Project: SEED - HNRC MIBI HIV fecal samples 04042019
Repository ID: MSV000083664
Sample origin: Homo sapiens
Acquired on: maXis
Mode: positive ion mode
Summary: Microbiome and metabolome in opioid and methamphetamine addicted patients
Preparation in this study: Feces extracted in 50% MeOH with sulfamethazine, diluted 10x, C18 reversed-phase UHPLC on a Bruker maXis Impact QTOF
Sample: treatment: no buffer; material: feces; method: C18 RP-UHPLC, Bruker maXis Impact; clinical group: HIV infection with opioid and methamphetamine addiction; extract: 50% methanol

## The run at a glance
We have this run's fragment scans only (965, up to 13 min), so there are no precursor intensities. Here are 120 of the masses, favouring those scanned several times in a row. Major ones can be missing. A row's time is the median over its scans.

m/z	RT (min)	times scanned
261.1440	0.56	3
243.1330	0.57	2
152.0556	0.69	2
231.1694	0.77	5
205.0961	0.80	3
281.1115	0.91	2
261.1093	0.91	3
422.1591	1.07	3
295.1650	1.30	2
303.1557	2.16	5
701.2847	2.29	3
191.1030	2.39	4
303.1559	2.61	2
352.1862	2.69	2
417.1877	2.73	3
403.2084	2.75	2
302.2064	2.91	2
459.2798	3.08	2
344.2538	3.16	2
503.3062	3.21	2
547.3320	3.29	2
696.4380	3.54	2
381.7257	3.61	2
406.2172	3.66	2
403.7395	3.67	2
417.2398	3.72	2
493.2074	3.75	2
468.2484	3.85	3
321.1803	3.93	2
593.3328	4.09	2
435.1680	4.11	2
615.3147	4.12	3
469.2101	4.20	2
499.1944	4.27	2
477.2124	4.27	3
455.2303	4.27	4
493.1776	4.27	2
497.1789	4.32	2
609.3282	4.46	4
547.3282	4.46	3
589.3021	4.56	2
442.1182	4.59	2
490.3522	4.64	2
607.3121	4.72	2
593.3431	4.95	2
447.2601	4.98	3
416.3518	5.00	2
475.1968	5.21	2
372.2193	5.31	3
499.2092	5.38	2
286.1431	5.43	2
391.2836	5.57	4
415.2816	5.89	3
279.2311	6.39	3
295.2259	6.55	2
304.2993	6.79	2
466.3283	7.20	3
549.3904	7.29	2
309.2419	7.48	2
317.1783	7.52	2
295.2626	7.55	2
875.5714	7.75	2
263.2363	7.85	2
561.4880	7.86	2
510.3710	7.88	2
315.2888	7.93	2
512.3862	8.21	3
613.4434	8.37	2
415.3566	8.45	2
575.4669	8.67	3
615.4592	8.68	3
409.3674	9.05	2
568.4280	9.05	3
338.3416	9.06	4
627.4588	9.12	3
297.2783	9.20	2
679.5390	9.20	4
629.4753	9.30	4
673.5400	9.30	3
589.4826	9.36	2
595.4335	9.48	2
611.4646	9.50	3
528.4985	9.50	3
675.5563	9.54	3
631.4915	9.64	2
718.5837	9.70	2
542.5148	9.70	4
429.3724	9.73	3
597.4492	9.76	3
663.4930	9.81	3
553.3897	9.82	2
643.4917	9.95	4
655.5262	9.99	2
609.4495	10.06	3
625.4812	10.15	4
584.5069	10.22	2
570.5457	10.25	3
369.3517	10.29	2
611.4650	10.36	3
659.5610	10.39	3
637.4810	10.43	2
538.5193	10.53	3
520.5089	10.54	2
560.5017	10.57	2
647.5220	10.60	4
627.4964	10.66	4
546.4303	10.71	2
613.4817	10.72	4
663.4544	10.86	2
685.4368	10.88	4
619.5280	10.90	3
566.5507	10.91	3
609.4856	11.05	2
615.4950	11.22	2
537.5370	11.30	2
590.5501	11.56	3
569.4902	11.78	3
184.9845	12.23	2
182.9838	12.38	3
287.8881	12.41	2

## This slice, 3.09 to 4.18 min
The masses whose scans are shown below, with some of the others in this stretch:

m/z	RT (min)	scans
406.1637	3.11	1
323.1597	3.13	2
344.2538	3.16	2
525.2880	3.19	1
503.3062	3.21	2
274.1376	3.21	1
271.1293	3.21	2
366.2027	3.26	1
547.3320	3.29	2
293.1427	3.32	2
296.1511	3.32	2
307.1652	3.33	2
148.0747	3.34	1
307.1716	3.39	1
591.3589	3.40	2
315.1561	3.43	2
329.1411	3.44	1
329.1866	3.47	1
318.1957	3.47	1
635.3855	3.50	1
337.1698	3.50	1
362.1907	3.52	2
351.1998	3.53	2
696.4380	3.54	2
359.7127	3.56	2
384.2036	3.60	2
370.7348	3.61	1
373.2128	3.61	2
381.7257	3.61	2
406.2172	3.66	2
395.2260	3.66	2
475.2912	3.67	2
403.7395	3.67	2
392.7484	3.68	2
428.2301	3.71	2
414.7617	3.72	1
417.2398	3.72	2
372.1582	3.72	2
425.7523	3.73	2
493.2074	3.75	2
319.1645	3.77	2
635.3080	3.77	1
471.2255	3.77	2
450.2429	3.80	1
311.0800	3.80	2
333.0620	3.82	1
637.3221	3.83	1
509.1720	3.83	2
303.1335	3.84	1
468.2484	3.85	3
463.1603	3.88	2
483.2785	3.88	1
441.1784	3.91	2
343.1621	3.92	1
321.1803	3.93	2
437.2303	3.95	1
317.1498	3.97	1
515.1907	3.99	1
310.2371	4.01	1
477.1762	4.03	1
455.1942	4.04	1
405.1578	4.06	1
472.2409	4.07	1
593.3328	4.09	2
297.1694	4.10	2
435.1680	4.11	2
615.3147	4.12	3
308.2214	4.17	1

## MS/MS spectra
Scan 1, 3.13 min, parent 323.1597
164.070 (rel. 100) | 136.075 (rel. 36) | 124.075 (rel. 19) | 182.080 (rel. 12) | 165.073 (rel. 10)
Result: Ion formula probably C16H23N2O5+. Confidence 0.51.
Assigned peaks: 124.075 C7H10NO+; 136.075 C8H10NO+; 164.070 C9H10NO2+; 182.080 C9H12NO3+

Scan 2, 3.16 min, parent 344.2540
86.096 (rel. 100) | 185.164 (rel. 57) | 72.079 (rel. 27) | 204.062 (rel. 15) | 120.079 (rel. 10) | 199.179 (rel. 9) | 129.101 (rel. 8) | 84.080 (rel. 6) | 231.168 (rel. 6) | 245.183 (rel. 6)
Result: Likely formula C17H33N3O4 ([M+H]+, ion C17H34N3O4+). Confidence 0.95. Class: Polypeptides.
Possible structures for C17H33N3O4 [M+H]+ (probability): Val-Ile-Ile, CCC(C)C(NC(=O)C(NC(=O)C(N)C(C)C)C(C)CC)C(=O)O 0.06; Val-Ile-Leu, CCC(C)C(NC(=O)C(N)C(C)C)C(=O)NC(CC(C)C)C(=O)O 0.04; Val-Leu-Ile, CCC(C)C(NC(=O)C(CC(C)C)NC(=O)C(N)C(C)C)C(=O)O 0.03; not listed 0.87
Assigned peaks: 72.079 C4H10N+; 84.080 C5H10N+; 86.096 C5H12N+; 120.079 C8H10N+; 129.101 C6H13N2O+; 185.164 C10H21N2O+; 199.179 C11H23N2O+; 231.168 C11H23N2O3+; 245.183 C12H25N2O3+

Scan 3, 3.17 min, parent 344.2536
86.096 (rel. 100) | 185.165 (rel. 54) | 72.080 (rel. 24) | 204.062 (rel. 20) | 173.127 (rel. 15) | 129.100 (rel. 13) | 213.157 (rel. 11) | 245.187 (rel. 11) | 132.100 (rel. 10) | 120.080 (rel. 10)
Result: Likely formula C17H33N3O4 ([M+H]+, ion C17H34N3O4+). Confidence 0.93.
Assigned peaks: 72.080 C4H10N+; 86.096 C5H12N+; 120.080 C8H10N+; 132.100 C6H14NO2+; 173.127 C8H17N2O2+; 213.157 C11H21N2O2+; 245.187 C15H23N3+•

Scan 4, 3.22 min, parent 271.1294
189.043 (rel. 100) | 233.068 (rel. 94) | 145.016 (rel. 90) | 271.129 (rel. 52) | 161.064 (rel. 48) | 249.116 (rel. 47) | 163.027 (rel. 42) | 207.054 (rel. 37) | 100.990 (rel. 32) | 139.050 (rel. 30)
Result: Probably not a sample metabolite as such: calcium adduct ion, CaC9H24N2O3Na+. Confidence 0.55.

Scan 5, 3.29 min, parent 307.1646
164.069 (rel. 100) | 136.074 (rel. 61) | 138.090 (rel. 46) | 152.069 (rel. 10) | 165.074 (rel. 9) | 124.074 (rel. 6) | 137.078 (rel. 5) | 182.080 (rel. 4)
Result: Ion formula C16H23N2O4+; adduct and structure open. A better scan would help confirm this. Confidence 0.96.
Assigned peaks: 124.074 C7H10NO+; 136.074 C8H10NO+; 138.090 C8H12NO+; 152.069 C8H10NO2+; 164.069 C9H10NO2+

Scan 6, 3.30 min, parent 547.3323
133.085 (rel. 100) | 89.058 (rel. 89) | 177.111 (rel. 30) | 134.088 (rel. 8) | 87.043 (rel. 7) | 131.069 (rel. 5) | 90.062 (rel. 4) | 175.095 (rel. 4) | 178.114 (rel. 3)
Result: [M+H]+ of C24H50O13, probably dodecaethylene glycol, OCCOCCOCCOCCOCCOCCOCCOCCOCCOCCOCCOCCO. Confidence 0.83. Class: Organooxygen compounds.
Possible structures for C24H50O13 [M+H]+ (probability): dodecaethylene glycol, OCCOCCOCCOCCOCCOCCOCCOCCOCCOCCOCCOCCO 0.83; not listed 0.17
Assigned peaks: 87.043 C4H7O2+; 89.058 C4H9O2+ (piece *CCOCCO); 131.069 C6H11O3+; 133.085 C6H13O3+ (piece *CCOCCOCCO); 177.111 C8H17O4+ (piece *CCOCCOCCOCCO)

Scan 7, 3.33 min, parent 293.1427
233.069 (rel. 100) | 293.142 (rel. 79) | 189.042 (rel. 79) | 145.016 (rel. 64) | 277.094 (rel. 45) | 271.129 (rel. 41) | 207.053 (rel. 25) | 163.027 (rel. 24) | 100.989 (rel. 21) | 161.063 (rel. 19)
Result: Probably not a sample metabolite as such: calcium adduct ion, CaC15H25O3+. Confidence 0.55.

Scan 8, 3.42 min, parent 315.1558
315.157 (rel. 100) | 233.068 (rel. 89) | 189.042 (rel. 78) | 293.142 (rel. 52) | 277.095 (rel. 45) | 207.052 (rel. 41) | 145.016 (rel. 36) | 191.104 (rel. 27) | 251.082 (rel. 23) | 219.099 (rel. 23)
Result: Unknown.

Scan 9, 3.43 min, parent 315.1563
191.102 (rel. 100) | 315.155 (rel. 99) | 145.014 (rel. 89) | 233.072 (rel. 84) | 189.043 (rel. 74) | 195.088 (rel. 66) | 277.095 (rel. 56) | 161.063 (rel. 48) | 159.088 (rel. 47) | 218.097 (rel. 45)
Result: No confident match or formula.

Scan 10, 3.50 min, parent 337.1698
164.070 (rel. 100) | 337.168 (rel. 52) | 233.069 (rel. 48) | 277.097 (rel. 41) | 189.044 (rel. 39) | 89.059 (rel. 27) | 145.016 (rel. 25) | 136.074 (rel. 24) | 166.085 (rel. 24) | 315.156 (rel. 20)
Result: Fragments with one fitting formula: 89.059 C4H9O2+. Possible markers: 89.059 (polyethylene glycol unit).

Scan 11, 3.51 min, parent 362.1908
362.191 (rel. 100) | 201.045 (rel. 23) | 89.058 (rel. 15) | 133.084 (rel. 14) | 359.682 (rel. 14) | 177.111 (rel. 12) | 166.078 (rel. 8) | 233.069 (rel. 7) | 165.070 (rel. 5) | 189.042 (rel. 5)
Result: Fragments with one fitting formula: 89.058 C4H9O2+. Possible markers: 89.058 (polyethylene glycol unit).

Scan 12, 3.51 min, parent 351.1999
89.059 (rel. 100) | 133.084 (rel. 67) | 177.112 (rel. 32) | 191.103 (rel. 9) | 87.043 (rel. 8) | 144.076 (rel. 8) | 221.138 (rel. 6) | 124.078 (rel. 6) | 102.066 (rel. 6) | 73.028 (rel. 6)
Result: Ranked ion formulas (unconfirmed): C16H31O8+ 0.62. Top candidate: [M+H]+ of C16H30O8. Assuming C16H31O8+: peaks explained: 221.138 C10H21O5+, 177.112 C8H17O4+, 133.084 C6H13O3+, 89.059 C4H9O2+, 87.043 C4H7O2+, 73.028 C3H5O2+.

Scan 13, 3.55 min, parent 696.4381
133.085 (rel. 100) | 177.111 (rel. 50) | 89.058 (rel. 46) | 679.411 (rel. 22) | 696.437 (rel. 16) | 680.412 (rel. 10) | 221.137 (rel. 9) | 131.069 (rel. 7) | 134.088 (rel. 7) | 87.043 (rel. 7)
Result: [M+NH4]+ of C30H62O16, probably HO-PEG15-OH, OCCOCCOCCOCCOCCOCCOCCOCCOCCOCCOCCOCCOCCOCCOCCO. Confidence 0.76.
Possible structures for C30H62O16 [M+NH4]+ (probability): HO-PEG15-OH, OCCOCCOCCOCCOCCOCCOCCOCCOCCOCCOCCOCCOCCOCCOCCO 0.76; not listed 0.24
Assigned peaks: 87.043 C4H7O2+; 89.058 C4H9O2+ (piece *CCOCCO); 131.069 C6H11O3+; 133.085 C6H13O3+ (piece *CCOCCOCCO); 177.111 C8H17O4+ (piece *CCOCCOCCOCCO); 221.137 C10H21O5+ (piece *CCOCCOCCOCCOCCO); 696.437 C30H66NO16+ precursor

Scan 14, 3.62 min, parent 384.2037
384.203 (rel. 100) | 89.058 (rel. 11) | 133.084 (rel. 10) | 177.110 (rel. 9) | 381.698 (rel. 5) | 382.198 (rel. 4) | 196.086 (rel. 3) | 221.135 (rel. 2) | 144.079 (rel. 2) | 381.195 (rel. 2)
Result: Fragments with one fitting formula: 144.079 C10H10N+, 89.058 C4H9O2+. Possible markers: 89.058 (polyethylene glycol unit).

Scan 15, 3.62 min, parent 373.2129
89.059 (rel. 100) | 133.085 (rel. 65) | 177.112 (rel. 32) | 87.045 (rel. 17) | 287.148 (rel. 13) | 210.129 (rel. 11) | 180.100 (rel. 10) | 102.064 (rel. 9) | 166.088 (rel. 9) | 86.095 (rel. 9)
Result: Fragments with one fitting formula: 102.064 C3H8N3O+, 89.059 C4H9O2+, 86.095 C5H12N+. Possible markers: 89.059 (polyethylene glycol unit).

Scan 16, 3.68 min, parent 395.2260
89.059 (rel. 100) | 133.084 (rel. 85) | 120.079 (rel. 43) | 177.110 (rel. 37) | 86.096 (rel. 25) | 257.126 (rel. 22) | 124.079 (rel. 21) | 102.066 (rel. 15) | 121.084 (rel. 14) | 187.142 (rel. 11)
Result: Fragments with one fitting formula: 89.059 C4H9O2+, 86.096 C5H12N+. Possible markers: 89.059 (polyethylene glycol unit), 86.096 (leucine or isoleucine immonium).

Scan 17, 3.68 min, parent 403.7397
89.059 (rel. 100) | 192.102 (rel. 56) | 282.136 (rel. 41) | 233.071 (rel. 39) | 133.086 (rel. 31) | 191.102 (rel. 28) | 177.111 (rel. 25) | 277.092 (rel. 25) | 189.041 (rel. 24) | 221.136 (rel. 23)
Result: Fragments with one fitting formula: 89.059 C4H9O2+. Possible markers: 89.059 (polyethylene glycol unit).

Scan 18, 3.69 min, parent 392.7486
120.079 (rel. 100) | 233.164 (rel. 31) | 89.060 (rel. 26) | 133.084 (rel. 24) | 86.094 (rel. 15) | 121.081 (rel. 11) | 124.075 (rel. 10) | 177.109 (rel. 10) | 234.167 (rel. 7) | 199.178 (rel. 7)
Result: Fragments with one fitting formula: 124.075 C7H10NO+, 120.079 C8H10N+, 89.060 C4H9O2+. Possible markers: 120.079 (phenylalanine immonium), 89.060 (polyethylene glycol unit).

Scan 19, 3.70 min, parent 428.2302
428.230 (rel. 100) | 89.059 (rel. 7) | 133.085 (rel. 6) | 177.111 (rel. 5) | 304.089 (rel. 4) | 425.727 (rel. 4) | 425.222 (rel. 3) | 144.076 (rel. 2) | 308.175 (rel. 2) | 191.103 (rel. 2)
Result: Fragments with one fitting formula: 133.085 C6H13O3+, 89.059 C4H9O2+. Possible markers: 133.085 (polyethylene glycol unit), 89.059 (polyethylene glycol unit).

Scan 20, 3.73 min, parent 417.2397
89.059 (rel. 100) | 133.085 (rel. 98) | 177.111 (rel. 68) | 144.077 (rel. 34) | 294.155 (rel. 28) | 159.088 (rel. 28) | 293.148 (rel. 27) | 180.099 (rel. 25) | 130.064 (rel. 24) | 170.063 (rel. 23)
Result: Fragments with one fitting formula: 130.064 C9H8N+, 89.059 C4H9O2+. Possible markers: 130.064 (indole methylene), 89.059 (polyethylene glycol unit).

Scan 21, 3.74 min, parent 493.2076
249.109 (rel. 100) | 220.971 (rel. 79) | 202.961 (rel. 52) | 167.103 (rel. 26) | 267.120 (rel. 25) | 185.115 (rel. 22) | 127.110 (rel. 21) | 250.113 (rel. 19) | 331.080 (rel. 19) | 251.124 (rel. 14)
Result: Ion formula probably C20H38NaO10S+. Confidence 0.74.
Assigned peaks: 127.110 C8H15O+; 167.103 C8H16NaO2+; 185.115 C10H17O3+; 202.961 C4H4NaO6S+; 220.971 C4H6NaO7S+; 249.109 C14H17O4+; 267.120 C14H19O5+; 331.080 C12H20NaO7S+

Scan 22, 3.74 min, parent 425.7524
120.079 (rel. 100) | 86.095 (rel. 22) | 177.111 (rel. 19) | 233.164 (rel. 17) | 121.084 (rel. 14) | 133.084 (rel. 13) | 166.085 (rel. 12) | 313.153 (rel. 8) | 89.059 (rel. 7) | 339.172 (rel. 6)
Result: Fragments with one fitting formula: 120.079 C8H10N+, 89.059 C4H9O2+, 86.095 C5H12N+. Possible markers: 120.079 (phenylalanine immonium), 86.095 (leucine or isoleucine immonium).

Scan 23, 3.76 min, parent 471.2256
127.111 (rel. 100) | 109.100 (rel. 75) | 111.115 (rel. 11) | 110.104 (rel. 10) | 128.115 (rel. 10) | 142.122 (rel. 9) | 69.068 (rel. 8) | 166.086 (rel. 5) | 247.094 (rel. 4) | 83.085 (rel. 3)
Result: Ion formula probably C20H39O10S+. Another ion of the same compound would help confirm this. Confidence 0.72.
Assigned peaks: 69.068 C5H9+; 109.100 C8H13+; 111.115 C8H15+; 127.111 C8H15O+

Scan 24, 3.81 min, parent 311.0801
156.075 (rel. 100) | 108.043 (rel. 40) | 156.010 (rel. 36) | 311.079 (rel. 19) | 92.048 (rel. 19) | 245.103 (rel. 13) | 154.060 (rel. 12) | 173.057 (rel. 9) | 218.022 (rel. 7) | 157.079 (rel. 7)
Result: [M+H]+ of C12H14N4O4S, probably Sulfadimethoxine, COc1cc(NS(=O)(=O)c2ccc(N)cc2)nc(OC)n1. Confidence 0.79.
Possible structures for C12H14N4O4S [M+H]+ (probability): Sulfadimethoxine, COc1cc(NS(=O)(=O)c2ccc(N)cc2)nc(OC)n1 0.79; sulphamoprine, COc1cc(OC)nc(NS(=O)(=O)c2ccc(N)cc2)n1 0.09; Sulfadoxine, COc1ncnc(NS(=O)(=O)c2ccc(N)cc2)c1OC 0.05; not listed 0.07
Assigned peaks: 92.048 C6H6N+ (piece *c1ccc(N)cc1); 108.043 C6H6NO+; 154.060 C6H8N3O2+ (piece *Nc1cc(OC)nc(OC)n1); 156.010 C6H6NO2S+ (piece *S(=O)(=O)c1ccc(N)cc1); 156.075 C6H10N3O2+ (piece *Nc1cc(OC)nc(OC)n1); 218.022 C6H8N3O4S+ (piece *S(=O)(=O)Nc1cc(OC)nc(OC)n1); 311.079 C12H15N4O4S+ precursor

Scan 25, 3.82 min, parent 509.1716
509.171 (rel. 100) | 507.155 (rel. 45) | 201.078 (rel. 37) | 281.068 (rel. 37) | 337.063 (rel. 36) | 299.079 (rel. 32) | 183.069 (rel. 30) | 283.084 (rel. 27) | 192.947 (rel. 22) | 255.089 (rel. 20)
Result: Not annotated.

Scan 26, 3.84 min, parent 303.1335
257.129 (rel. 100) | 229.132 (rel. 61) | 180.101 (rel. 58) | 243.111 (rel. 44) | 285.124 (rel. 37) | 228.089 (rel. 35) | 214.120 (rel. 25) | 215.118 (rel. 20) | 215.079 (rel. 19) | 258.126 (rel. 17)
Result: Ion formula C16H19N2O4+; adduct and structure open. A better scan would help confirm this.

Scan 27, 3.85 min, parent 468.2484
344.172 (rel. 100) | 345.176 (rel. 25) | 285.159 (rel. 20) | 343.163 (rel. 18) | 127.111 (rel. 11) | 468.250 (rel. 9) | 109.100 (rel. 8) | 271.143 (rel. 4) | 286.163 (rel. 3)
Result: Ion formula probably C26H34N3O5+. Possibly formed in the source. Confidence 0.79.
Assigned peaks: 109.100 C8H13+; 127.111 C8H15O+; 271.143 C16H19N2O2+; 285.159 C17H21N2O2+; 343.163 C19H23N2O4+; 468.250 C26H34N3O5+ precursor

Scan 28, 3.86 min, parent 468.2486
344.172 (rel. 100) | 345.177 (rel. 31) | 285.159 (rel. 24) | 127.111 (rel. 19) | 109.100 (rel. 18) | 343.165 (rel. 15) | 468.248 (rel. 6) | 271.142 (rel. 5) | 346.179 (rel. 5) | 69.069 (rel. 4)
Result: Ion formula probably C26H34N3O5+. Possibly formed in the source. Confidence 0.85.
Assigned peaks: 109.100 C8H13+; 127.111 C8H15O+; 271.142 C16H19N2O2+; 343.165 C24H23O2+; 344.172 C24H24O2+•; 468.248 C26H34N3O5+ precursor

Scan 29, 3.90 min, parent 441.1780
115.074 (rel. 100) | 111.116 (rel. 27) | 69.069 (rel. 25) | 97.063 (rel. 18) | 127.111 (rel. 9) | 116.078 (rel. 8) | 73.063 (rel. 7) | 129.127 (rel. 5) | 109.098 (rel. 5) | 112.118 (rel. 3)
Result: Fragments with one fitting formula: 127.111 C8H15O+, 111.116 C8H15+, 69.069 C5H9+.

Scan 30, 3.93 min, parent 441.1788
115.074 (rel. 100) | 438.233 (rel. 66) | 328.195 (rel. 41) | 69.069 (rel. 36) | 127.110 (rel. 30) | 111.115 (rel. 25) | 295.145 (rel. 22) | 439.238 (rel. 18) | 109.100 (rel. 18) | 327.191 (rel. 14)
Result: Fragments with one fitting formula: 111.115 C8H15+, 109.100 C8H13+, 69.069 C5H9+.

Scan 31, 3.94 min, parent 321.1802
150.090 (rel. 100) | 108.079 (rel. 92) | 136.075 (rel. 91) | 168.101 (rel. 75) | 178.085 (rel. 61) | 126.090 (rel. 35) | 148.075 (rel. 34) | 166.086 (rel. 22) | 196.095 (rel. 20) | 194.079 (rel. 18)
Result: Ion formula probably C17H25N2O4+. Another ion of the same compound would help confirm this. Confidence 0.64.
Assigned peaks: 108.079 C7H10N+; 126.090 C7H12NO+; 136.075 C8H10NO+; 148.075 C9H10NO+; 150.090 C9H12NO+; 168.101 C9H14NO2+; 178.085 C10H12NO2+; 194.079 C10H12NO3+; 196.095 C10H14NO3+

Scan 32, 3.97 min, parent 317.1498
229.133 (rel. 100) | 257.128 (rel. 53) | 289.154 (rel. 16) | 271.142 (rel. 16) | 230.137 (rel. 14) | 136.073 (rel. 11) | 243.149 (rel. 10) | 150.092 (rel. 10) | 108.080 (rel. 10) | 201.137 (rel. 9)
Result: Likely formula C17H20N2O4 ([M+H]+, ion C17H21N2O4+). Confidence 0.94.
Assigned peaks: 108.080 C7H10N+; 201.137 C13H17N2+; 229.133 C14H17N2O+; 271.142 C16H19N2O2+

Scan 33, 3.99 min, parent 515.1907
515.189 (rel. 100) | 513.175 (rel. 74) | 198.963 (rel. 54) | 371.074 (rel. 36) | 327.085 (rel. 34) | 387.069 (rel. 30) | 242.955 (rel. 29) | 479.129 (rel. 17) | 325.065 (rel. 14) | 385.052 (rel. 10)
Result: Unassigned.

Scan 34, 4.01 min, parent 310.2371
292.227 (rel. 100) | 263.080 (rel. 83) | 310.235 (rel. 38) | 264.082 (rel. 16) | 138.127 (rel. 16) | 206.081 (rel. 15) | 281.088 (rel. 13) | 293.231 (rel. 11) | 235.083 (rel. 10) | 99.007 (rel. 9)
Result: Ion formula probably C18H32NO3+. The call may need more than this one scan.

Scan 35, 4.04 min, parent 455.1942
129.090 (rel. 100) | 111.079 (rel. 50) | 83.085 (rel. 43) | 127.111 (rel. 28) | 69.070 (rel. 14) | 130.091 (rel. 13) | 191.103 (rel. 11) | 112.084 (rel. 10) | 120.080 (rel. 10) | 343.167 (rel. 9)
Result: Fragments with one fitting formula: 127.111 C8H15O+, 120.080 C8H10N+, 83.085 C6H11+, 69.070 C5H9+.

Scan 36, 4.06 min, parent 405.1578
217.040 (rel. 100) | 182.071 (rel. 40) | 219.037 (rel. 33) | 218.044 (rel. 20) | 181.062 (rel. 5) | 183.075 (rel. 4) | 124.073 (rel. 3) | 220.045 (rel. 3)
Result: Likely formula C21H25ClN2O4 ([M+H]+, ion C21H26ClN2O4+). Confidence 0.97.
Possible structures for C21H25ClN2O4 [M+H]+ (probability): O=C(O)COCCN1CCN(C(c2ccc(Cl)cc2)c2cccc(O)c2)CC1 (in silico) 0.14; O=C(O)COCCN1CCN(C(c2ccccc2)c2ccc(Cl)c(O)c2)CC1 (in silico) 0.08; not listed 0.78
Assigned peaks: 181.062 C7H14ClO3+; 182.071 C10H13ClN+; 217.040 C13H10ClO+; 219.037 C10H7N2O4+

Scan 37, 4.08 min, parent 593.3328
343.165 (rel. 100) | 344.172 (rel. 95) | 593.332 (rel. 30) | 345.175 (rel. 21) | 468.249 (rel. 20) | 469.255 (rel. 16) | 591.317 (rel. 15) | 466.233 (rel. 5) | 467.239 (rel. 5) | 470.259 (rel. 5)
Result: Likely formula C33H44N4O6 ([M+H]+, ion C33H45N4O6+). Confidence 0.88.
Possible structures for C33H44N4O6 [M+H]+ (probability): CCC1=C(C)C(=O)NC1CC1=NC(=Cc2[nH]c(CC3NC(=O)C(CC)C3C)c(C)c2CCC(=O)O)C(CCC(=O)O)=C1C (in silico) 0.12; CCC=C(C)C(Cc1[nH]c(C=C2N=C(CC3NC(=O)C(C)=C3CC)C(C)=C2CCC(=O)O)c(CCC(=O)O)c1C)NC=O 0.04; not listed 0.84
Assigned peaks: 344.172 C22H22N3O+; 466.233 C31H32NO3+; 467.239 C28H35O6+; 468.249 C31H34NO3+; 469.255 C28H37O6+; 593.332 C33H45N4O6+ precursor

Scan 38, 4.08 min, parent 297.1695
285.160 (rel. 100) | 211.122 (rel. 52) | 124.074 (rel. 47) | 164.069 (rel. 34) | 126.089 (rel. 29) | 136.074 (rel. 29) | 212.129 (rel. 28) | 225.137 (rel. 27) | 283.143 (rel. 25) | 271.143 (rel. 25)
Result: Not annotated.

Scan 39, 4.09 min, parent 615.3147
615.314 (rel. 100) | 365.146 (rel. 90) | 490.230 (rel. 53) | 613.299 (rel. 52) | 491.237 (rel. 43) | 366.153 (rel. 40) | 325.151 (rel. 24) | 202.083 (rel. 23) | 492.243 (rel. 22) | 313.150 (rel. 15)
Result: Comes out with scan 37, and the two masses fit one molecule, C33H44N4O6, as [M+H]+ there and [M+Na]+ here. [M+Na]+ of C33H44N4O6; best candidate, uncertain: Urobilinogen, CCC1=C(C)C(Cc2[nH]c(Cc3[nH]c(CC4NC(=O)C(C)=C4CC)c(C)c3CCC(=O)O)c(CCC(=O)O)c2C)NC1=O. Confidence 0.62.
Possible structures for C33H44N4O6 [M+Na]+ (probability): Urobilinogen, CCC1=C(C)C(Cc2[nH]c(Cc3[nH]c(CC4NC(=O)C(C)=C4CC)c(C)c3CCC(=O)O)c(CCC(=O)O)c2C)NC1=O 0.62; CCC1=C(C)C(Cc2[nH]c(Cc3[nH]c(CC4NC(=O)C(CC)=C4C)c(C)c3CCC(=O)O)c(CCC(=O)O)c2C)NC1=O 0.05; not listed 0.33
Assigned peaks: 202.083 C10H13NNaO2+; 366.153 C22H21N3NaO+; 615.314 C33H44N4NaO6+ precursor

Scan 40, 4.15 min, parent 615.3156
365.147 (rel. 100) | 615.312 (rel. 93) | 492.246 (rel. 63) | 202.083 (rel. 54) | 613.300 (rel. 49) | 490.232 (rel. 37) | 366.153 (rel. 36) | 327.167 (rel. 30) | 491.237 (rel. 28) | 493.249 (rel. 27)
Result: Appears at about the same time as scan 37, and the two masses fit one molecule, C33H44N4O6, as [M+H]+ there and [M+Na]+ here. [M+Na]+ of C33H44N4O6; best candidate, uncertain: Urobilinogen, CCC1=C(C)C(Cc2[nH]c(Cc3[nH]c(CC4NC(=O)C(C)=C4CC)c(C)c3CCC(=O)O)c(CCC(=O)O)c2C)NC1=O. Confidence 0.60.
Possible structures for C33H44N4O6 [M+Na]+ (probability): Urobilinogen, CCC1=C(C)C(Cc2[nH]c(Cc3[nH]c(CC4NC(=O)C(C)=C4CC)c(C)c3CCC(=O)O)c(CCC(=O)O)c2C)NC1=O 0.60; CCC1=C(C)C(Cc2[nH]c(Cc3[nH]c(CC4NC(=O)C(CC)=C4C)c(C)c3CCC(=O)O)c(CCC(=O)O)c2C)NC1=O 0.05; not listed 0.35
Assigned peaks: 366.153 C22H21N3NaO+; 615.312 C33H44N4NaO6+ precursor

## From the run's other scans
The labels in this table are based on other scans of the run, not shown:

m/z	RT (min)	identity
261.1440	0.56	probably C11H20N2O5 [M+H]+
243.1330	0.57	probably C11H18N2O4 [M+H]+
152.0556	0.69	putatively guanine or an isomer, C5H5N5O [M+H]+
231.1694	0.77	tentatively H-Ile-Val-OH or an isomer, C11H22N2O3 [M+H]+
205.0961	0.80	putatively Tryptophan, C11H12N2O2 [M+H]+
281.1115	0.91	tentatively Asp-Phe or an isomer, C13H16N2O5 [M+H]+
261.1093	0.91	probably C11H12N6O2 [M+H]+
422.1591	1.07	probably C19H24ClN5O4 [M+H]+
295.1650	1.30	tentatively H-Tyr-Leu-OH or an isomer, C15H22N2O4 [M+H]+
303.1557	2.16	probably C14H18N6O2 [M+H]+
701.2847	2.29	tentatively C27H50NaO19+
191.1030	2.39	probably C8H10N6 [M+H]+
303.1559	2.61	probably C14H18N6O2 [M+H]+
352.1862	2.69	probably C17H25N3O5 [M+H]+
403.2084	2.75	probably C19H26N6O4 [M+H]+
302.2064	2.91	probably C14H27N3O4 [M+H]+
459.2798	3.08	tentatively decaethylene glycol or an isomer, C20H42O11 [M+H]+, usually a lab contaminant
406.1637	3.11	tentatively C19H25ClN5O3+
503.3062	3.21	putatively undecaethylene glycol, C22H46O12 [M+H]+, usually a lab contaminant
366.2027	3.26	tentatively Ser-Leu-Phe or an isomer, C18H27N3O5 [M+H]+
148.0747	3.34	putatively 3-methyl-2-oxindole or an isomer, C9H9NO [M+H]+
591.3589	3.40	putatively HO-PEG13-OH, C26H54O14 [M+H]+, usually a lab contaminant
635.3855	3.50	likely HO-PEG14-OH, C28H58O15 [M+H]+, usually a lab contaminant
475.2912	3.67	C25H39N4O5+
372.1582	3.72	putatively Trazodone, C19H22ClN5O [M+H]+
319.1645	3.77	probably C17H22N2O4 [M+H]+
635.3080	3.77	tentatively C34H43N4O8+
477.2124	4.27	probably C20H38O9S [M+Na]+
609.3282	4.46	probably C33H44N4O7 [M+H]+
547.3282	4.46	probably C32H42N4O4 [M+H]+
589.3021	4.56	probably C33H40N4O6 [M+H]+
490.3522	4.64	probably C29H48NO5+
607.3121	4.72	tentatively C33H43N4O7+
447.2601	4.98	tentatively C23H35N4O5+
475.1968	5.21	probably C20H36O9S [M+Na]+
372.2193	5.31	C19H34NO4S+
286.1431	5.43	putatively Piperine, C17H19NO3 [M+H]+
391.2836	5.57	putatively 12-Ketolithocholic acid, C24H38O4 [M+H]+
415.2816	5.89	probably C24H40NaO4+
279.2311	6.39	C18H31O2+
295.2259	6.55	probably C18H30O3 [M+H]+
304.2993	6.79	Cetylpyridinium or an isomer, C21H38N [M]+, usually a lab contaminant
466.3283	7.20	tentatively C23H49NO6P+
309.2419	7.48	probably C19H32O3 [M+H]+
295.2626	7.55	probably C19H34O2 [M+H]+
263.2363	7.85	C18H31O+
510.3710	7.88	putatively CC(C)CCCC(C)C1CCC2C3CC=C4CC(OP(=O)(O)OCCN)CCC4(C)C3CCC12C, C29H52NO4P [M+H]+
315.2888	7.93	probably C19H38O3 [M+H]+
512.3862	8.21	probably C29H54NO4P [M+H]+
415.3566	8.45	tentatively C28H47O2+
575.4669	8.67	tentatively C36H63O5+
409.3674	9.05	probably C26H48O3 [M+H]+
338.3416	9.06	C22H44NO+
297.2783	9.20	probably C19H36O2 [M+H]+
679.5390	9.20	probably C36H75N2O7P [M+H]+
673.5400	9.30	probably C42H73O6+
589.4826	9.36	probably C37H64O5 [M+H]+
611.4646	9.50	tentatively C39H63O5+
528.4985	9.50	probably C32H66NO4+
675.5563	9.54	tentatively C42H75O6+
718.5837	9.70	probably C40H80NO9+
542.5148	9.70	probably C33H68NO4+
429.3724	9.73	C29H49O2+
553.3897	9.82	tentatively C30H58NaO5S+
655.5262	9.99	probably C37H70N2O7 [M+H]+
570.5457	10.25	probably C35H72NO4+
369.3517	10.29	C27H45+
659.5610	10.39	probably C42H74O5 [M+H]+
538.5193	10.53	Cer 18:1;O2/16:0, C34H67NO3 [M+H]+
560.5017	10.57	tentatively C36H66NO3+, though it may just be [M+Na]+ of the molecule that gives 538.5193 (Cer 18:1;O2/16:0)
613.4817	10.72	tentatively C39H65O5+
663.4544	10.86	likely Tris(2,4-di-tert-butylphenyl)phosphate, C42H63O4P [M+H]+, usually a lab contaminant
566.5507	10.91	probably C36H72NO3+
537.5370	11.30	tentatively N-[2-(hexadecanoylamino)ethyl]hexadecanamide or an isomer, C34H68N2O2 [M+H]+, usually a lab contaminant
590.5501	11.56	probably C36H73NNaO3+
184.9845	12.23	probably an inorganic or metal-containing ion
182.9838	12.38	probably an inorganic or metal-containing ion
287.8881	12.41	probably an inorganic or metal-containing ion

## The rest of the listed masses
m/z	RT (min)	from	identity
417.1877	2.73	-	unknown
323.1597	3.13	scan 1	tentatively C16H23N2O5+
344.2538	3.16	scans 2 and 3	probably C17H33N3O4 [M+H]+
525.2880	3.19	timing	probably [M+Na]+ of the molecule that gives 503.3062 (putatively undecaethylene glycol), usually a lab contaminant
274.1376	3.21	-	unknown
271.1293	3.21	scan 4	probably a calcium adduct ion, in a PEG-type series, so probably a contaminant
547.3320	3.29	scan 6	likely dodecaethylene glycol, C24H50O13 [M+H]+, usually a lab contaminant
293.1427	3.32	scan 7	probably a calcium adduct ion, in a PEG-type series, so probably a contaminant
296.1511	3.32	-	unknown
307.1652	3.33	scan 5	probably C16H23N2O4+
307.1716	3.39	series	probably an ethoxylated polymer, in a series 44.026 Da apart in neutral mass
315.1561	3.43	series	probably an ethoxylated polymer, in a series 44.026 Da apart in neutral mass
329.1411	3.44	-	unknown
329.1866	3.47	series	probably an ethoxylated polymer, in a series 44.026 Da apart in neutral mass
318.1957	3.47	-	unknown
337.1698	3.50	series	probably an ethoxylated polymer, in a series 44.026 Da apart in neutral mass
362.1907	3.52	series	probably an ethoxylated polymer, in a series 44.026 Da apart in neutral mass
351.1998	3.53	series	probably an ethoxylated polymer, in a series 44.026 Da apart in neutral mass
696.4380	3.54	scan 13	likely HO-PEG15-OH, C30H62O16 [M+NH4]+, usually a lab contaminant
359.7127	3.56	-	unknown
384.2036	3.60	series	probably an ethoxylated polymer, in a series 44.026 Da apart in neutral mass
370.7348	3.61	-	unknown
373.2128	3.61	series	probably an ethoxylated polymer, in a series 44.026 Da apart in neutral mass
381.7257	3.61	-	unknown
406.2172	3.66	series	probably an ethoxylated polymer, in a series 44.026 Da apart in neutral mass
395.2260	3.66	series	probably an ethoxylated polymer, in a series 44.026 Da apart in neutral mass
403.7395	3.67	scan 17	unknown
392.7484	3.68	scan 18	unknown
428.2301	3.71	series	probably an ethoxylated polymer, in a series 44.026 Da apart in neutral mass
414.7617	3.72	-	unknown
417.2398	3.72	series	probably an ethoxylated polymer, in a series 44.026 Da apart in neutral mass
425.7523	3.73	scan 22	unknown
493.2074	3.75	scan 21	tentatively C20H38NaO10S+
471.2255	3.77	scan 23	tentatively C20H39O10S+
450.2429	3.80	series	probably an ethoxylated polymer, in a series 44.026 Da apart in neutral mass
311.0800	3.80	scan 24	likely Sulfadimethoxine, C12H14N4O4S [M+H]+, often an added standard
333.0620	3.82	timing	probably [M+Na]+ of the molecule that gives 311.0800 (likely Sulfadimethoxine), often an added standard
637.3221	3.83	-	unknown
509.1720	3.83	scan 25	unknown
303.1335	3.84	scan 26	probably C16H19N2O4+
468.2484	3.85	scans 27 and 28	tentatively C26H34N3O5+
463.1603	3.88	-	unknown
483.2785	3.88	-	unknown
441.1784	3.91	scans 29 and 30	unknown
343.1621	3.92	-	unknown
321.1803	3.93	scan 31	tentatively C17H25N2O4+
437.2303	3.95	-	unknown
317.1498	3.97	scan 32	probably C17H20N2O4 [M+H]+
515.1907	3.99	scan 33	unknown
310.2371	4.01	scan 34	tentatively C18H32NO3+
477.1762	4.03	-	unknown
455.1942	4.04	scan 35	unknown
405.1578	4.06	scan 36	probably C21H25ClN2O4 [M+H]+
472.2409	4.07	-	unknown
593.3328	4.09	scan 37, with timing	probably [M+H]+ of the molecule that gives 615.3147 (tentatively Urobilinogen)
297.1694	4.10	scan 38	unknown
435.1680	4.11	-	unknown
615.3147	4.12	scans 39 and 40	tentatively Urobilinogen, C33H44N4O6 [M+Na]+
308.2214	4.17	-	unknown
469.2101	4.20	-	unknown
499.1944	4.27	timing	probably [M+2Na-H]+ of the molecule that gives 477.2124 (C20H38O9S)
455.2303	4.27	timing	probably [M+H]+ of the molecule that gives 477.2124 (C20H38O9S)
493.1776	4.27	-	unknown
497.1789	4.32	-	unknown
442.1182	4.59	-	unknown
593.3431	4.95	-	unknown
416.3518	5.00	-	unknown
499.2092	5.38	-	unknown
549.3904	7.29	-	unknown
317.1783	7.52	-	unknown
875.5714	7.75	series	probably an ethoxylated polymer, in a series 44.026 Da apart in neutral mass
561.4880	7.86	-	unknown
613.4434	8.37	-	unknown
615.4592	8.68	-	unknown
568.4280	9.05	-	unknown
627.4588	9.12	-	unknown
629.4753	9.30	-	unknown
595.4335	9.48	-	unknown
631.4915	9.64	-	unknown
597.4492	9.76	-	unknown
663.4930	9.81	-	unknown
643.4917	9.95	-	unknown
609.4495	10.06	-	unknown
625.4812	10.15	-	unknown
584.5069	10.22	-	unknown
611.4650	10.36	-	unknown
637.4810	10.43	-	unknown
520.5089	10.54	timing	probably [M+H-H2O]+ of the molecule that gives 538.5193 (Cer 18:1;O2/16:0)
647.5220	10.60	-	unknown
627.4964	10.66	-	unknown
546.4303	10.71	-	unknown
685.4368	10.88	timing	probably [M+Na]+ of the molecule that gives 663.4544 (likely Tris(2,4-di-tert-butylphenyl)phosphate), usually a lab contaminant
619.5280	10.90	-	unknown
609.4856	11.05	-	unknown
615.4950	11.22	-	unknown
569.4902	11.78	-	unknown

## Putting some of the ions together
- At 3.21 min, 2 masses probably come from one molecule, putatively undecaethylene glycol (C22H46O12), usually a lab contaminant: 503.3062 [M+H]+ and 525.2880 [M+Na]+.
- At 3.80 min, 2 masses probably come from one molecule, likely Sulfadimethoxine (C12H14N4O4S), often an added standard: 311.0800 [M+H]+ and 333.0620 [M+Na]+.
- At 4.12 min, 2 masses probably come from one molecule, tentatively Urobilinogen (C33H44N4O6): 615.3147 [M+Na]+ and 593.3328 [M+H]+.
- At 4.27 min, 3 masses probably come from one molecule, C20H38O9S: 477.2124 [M+Na]+, 455.2303 [M+H]+ and 499.1944 [M+2Na-H]+.
- At 10.53 min, 2 masses probably come from one molecule, Cer 18:1;O2/16:0 (C34H67NO3): 538.5193 [M+H]+ and 520.5089 [M+H-H2O]+.
- At 10.86 min, 2 masses probably come from one molecule, likely Tris(2,4-di-tert-butylphenyl)phosphate (C42H63O4P), usually a lab contaminant: 663.4544 [M+H]+ and 685.4368 [M+Na]+.